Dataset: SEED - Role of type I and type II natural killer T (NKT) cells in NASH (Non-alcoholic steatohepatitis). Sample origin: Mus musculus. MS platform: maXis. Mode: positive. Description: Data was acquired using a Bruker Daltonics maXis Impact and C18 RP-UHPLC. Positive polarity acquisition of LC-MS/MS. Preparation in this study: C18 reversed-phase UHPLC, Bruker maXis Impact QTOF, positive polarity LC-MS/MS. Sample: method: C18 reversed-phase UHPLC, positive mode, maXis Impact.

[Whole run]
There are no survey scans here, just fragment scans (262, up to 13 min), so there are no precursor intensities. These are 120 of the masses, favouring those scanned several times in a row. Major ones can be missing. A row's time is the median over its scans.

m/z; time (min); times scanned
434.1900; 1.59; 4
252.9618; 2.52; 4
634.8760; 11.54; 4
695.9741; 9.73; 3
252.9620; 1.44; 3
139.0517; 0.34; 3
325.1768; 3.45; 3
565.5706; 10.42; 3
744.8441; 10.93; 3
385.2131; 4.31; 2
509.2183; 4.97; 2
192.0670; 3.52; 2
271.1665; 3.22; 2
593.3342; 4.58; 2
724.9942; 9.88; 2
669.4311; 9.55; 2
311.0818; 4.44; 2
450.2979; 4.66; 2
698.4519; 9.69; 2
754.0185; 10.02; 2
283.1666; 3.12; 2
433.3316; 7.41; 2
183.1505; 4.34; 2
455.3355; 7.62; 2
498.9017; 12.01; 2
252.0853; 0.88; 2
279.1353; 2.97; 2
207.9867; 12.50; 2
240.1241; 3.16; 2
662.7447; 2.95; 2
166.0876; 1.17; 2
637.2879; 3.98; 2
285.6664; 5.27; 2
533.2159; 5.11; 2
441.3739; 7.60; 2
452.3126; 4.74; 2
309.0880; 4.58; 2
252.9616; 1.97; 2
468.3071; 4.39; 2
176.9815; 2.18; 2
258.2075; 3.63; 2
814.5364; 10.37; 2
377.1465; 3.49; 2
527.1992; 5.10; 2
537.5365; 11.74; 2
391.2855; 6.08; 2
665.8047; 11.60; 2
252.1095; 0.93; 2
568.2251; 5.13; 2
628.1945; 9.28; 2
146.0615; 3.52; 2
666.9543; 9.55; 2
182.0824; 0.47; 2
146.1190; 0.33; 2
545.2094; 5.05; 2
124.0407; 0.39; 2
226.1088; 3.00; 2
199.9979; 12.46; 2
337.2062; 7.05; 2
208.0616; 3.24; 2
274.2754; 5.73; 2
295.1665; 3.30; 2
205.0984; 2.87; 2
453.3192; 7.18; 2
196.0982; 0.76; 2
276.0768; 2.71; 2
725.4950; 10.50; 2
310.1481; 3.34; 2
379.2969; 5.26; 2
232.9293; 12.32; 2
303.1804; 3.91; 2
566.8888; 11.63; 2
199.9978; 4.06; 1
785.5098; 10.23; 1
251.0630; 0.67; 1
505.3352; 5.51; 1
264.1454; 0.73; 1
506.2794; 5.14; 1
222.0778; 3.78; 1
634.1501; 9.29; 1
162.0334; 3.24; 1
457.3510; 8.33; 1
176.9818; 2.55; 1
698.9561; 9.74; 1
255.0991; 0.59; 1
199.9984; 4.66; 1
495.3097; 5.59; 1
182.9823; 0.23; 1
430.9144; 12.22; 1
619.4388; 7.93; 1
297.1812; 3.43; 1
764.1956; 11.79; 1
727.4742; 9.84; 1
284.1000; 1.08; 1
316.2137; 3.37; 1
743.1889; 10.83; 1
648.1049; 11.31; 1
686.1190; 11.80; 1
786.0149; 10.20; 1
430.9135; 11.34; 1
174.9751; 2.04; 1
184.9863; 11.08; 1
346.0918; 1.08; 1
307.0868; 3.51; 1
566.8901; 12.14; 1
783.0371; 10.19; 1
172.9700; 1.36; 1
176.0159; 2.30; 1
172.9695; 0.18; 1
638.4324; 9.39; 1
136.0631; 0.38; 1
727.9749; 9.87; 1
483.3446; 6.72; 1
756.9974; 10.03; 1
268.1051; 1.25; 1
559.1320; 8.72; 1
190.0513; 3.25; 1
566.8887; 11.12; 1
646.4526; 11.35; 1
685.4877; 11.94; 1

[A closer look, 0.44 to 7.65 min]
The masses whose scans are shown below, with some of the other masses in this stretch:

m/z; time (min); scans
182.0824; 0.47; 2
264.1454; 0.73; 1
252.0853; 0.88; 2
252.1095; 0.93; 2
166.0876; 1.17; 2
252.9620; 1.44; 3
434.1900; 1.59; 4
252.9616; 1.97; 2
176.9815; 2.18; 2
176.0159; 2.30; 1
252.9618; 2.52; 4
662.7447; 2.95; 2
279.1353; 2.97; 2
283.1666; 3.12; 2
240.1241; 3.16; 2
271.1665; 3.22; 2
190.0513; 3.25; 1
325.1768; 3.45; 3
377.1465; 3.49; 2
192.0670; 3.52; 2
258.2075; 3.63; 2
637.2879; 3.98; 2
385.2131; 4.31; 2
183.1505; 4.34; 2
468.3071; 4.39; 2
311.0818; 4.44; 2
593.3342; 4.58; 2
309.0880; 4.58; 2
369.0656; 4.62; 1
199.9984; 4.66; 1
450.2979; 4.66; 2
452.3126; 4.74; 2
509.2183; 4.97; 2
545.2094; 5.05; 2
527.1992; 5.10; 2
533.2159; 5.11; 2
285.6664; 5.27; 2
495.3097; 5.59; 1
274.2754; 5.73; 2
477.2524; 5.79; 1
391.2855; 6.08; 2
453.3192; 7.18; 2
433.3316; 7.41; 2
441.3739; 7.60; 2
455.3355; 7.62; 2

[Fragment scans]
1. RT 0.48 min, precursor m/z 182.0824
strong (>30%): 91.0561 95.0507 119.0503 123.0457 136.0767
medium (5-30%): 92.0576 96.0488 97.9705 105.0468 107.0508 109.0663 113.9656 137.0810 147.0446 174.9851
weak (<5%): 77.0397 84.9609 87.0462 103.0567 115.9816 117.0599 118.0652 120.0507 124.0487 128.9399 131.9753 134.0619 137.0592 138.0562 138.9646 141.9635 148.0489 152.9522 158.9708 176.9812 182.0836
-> Tyrosine, C9H11NO3, [M+H]+, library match (level 2). SMILES NC(Cc1ccc(O)cc1)C(=O)O.
Peaks:
- 182.0836 C9H12NO3+ (precursor)
- 147.0446 C9H7O2+ loss of H2O + NH3
- 136.0767 C8H10NO+ tyrosine immonium
- 123.0457 C7H7O2+ loss of C2H5NO
- 119.0503 C8H7O+ loss of CH5NO2
- 118.0652 C8H8N+ loss of CH2O2 + H2O
- 109.0663 C7H9O+ loss of C2H3NO2
- 107.0508 C7H7O+ hydroxybenzyl
- 95.0507 C6H7O+ loss of C3H5NO2
- 91.0561 C7H7+ benzyl/tropylium
- 77.0397 C6H5+ phenyl

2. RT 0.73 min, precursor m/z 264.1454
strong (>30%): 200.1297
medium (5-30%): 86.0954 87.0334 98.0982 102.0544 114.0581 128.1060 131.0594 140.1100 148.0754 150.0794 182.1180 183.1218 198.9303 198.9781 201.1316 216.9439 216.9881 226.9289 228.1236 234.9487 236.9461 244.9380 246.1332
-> Ion C11H22NO6+, likely [M+H]+ of C11H21NO6; structure open. Class: Carboxylic acids and derivatives.
Peaks:
- 228.1236 C11H18NO4+ loss of 2 H2O
- 200.1297 C10H18NO3+ loss of CH2O2 + H2O
- 182.1180 C10H16NO2+
- 148.0754 C9H10NO+
- 102.0544 C4H8NO2+ loss of C7H14O4
- 98.0982 C6H12N+ loss of C5H10O6

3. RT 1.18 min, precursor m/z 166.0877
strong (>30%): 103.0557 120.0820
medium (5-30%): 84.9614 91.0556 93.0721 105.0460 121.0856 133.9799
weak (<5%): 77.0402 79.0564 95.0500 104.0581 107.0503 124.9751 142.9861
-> [M+H]+ of Phenylalanine (C9H11NO2); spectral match. NC(Cc1ccccc1)C(=O)O.
Peaks:
- 120.0820 C8H10N+ phenylalanine immonium
- 103.0557 C8H7+ loss of CH5NO2
- 95.0500 C6H7O+ loss of C3H5NO
- 93.0721 C7H9+ loss of C2H3NO2
- 91.0556 C7H7+ benzyl/tropylium

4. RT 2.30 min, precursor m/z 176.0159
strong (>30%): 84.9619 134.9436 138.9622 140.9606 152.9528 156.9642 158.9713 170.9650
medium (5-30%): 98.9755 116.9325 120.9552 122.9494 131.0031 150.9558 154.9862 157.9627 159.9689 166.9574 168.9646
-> Likely inorganic or metal-containing ion.

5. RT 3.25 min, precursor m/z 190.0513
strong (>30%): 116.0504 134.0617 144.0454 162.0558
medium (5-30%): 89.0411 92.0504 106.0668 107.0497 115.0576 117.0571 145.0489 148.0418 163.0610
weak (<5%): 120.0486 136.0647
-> Likely metal adduct ion.

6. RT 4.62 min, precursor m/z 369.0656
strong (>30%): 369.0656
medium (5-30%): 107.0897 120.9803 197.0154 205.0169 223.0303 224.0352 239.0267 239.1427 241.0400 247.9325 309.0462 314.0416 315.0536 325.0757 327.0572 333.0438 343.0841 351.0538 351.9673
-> Neutral losses: 2 H2O to 333.0438, C2H2O to 327.0572, CO2 to 325.0757, C2H4O2 to 309.0462. Formula candidates: C19H14ClN2O4+ 0.13. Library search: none.

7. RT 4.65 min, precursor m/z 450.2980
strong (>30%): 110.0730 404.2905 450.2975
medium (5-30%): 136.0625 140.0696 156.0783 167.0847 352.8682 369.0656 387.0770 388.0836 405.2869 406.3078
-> Ion C24H40N3O5+, likely [M+H]+ of C24H39N3O5; structure open. Class: Carboxylic acids and derivatives.
Peaks:
- 450.2975 C24H40N3O5+ (precursor)
- 406.3078 C23H40N3O3+ loss of CO2
- 404.2905 C23H38N3O3+ loss of CH2O2
- 156.0783 C6H10N3O2+
- 136.0625 C4H10NO4+
- 110.0730 C5H8N3+

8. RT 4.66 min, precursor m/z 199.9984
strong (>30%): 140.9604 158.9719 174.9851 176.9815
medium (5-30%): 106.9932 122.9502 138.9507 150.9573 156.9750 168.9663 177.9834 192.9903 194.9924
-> Likely inorganic or metal-containing ion.

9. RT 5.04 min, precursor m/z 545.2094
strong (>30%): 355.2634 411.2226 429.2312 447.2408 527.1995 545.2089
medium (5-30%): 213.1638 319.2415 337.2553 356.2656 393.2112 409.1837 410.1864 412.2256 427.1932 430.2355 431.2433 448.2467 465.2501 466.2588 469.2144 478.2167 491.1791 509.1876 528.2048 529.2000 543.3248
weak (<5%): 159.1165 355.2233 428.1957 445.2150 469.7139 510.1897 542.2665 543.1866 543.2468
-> Neutral losses: H2O to 527.1995, 2 H2O to 509.1876, 3 H2O to 491.1791. Formula candidates: C25H39O9P2+ 0.28. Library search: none.

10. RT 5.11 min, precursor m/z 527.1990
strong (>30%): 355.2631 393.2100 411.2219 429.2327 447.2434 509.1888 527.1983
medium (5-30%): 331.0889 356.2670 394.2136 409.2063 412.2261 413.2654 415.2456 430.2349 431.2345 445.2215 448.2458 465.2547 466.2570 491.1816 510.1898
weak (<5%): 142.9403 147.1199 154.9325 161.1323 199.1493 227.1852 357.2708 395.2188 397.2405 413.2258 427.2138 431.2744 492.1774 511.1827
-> Neutral losses: H2O to 509.1888, 2 H2O to 491.1816. Formula candidates: C25H37O8P2+ 0.60. The first would be C25H36O8P2 as [M+H]+. Assuming C25H37O8P2+: peaks explained: 509.1888 C25H35O7P2+, 491.1816 C25H33O6P2+, 355.2631 C24H35O2+, 331.0889 C14H21O5P2+, 199.1493 C15H19+. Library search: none.

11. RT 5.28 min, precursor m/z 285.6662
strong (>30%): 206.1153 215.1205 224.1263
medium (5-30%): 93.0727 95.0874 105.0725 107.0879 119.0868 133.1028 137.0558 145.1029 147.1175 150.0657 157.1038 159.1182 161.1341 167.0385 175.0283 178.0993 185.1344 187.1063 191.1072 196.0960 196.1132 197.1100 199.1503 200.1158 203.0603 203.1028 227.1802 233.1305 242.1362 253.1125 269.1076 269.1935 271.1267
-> No formula scored well. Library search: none.

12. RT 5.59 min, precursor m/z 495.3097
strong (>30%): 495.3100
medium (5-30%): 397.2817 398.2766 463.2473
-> Ion formula probably C29H44NaO5+. Another ion of the same compound would help confirm this.

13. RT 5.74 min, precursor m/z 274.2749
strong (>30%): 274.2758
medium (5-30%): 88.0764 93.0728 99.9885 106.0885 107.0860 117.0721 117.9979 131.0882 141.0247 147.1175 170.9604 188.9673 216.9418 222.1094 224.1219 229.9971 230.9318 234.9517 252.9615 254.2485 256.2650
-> Ion formula probably C16H36NO2+.

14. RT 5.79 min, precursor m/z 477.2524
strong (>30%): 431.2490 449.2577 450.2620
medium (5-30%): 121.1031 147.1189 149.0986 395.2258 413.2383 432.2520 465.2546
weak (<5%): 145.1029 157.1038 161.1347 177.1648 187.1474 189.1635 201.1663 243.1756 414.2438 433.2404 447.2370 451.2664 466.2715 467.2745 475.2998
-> Neutral losses: CO to 449.2577, CH2O2 to 431.2490, CH2O2 + H2O to 413.2383. Fragments with one fitting formula: 147.1189 C11H15+, 121.1031 C9H13+. No formula scored well. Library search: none.

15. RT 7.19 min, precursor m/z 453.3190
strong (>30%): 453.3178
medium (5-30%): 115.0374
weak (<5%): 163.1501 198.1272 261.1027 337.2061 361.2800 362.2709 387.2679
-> Ion C24H46NaO6+, likely [M+Na]+ of C24H46O6; structure open.
Peaks:
- 453.3178 C24H46NaO6+ (precursor)
- 163.1501 C12H19+
- 115.0374 C3H8NaO3+

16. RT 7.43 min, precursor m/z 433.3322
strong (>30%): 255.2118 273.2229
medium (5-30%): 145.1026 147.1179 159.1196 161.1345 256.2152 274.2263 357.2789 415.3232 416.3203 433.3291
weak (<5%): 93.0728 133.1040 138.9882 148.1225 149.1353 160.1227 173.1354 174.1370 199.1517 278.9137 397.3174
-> [M+H]+ of C27H44O4; a weak lead is Barbourgenin, CC1C2C(CC3C4CCC5CC(O)CCC5(C)C4CCC32C)OC12CCC(CO)CO2 or something close to it.
Peaks:
- 415.3232 C27H43O3+ loss of H2O
- 357.2789 C24H37O2+ loss of C3H8O2
- 273.2229 C19H29O+ loss of C8H16O3
- 255.2118 C19H27+ loss of C8H18O4
- 161.1345 C12H17+
- 147.1179 C11H15+
- 145.1026 C11H13+

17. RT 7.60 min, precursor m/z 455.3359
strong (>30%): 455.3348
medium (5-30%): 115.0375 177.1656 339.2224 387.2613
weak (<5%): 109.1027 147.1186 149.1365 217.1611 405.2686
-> Ion C24H48NaO6+, likely [M+Na]+ of C24H48O6; structure open.
Peaks:
- 455.3348 C24H48NaO6+ (precursor)
- 217.1611 C15H21O+
- 177.1656 C13H21+
- 147.1186 C11H15+
- 115.0375 C3H8NaO3+
- 109.1027 C8H13+

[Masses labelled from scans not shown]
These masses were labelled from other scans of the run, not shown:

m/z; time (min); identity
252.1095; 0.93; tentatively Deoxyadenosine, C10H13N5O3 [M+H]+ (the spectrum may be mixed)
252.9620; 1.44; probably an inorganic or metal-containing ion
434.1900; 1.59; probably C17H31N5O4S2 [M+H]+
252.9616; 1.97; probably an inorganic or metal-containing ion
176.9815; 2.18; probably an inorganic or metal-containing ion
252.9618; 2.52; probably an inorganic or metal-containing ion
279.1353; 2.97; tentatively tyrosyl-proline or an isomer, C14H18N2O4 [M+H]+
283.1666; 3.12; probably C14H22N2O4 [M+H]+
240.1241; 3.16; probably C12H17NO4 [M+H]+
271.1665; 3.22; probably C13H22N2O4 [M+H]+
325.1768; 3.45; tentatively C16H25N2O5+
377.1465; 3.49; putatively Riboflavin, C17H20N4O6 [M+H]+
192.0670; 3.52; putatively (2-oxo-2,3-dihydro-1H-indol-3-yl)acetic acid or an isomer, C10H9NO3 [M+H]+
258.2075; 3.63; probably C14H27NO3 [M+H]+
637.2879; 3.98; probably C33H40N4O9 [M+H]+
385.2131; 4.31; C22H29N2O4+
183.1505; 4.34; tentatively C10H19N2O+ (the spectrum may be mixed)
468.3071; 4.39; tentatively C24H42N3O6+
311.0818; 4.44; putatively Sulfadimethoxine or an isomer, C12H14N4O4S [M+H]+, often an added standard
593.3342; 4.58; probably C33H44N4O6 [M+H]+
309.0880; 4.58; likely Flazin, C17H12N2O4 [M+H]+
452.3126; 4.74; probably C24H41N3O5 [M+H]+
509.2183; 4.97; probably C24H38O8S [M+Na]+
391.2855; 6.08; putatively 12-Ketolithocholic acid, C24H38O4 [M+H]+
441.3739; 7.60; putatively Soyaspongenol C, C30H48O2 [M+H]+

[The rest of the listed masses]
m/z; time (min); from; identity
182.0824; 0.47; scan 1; putatively Tyrosine, C9H11NO3 [M+H]+
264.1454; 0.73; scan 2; probably C11H21NO6 [M+H]+
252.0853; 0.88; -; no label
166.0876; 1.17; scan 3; putatively Phenylalanine, C9H11NO2 [M+H]+
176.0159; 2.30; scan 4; probably an inorganic or metal-containing ion
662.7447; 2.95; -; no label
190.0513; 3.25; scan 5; probably a metal adduct ion
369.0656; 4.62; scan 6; no label
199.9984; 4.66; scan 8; probably an inorganic or metal-containing ion
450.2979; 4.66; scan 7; probably C24H39N3O5 [M+H]+
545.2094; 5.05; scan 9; no label
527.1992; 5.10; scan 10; no label
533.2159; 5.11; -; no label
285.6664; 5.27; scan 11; no label
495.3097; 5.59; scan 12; tentatively C29H44NaO5+
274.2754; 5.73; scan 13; tentatively C16H36NO2+
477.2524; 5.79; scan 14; no label
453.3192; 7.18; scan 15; probably C24H46O6 [M+Na]+
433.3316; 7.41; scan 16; tentatively Barbourgenin or an isomer, C27H44O4 [M+H]+
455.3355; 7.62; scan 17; probably C24H48O6 [M+Na]+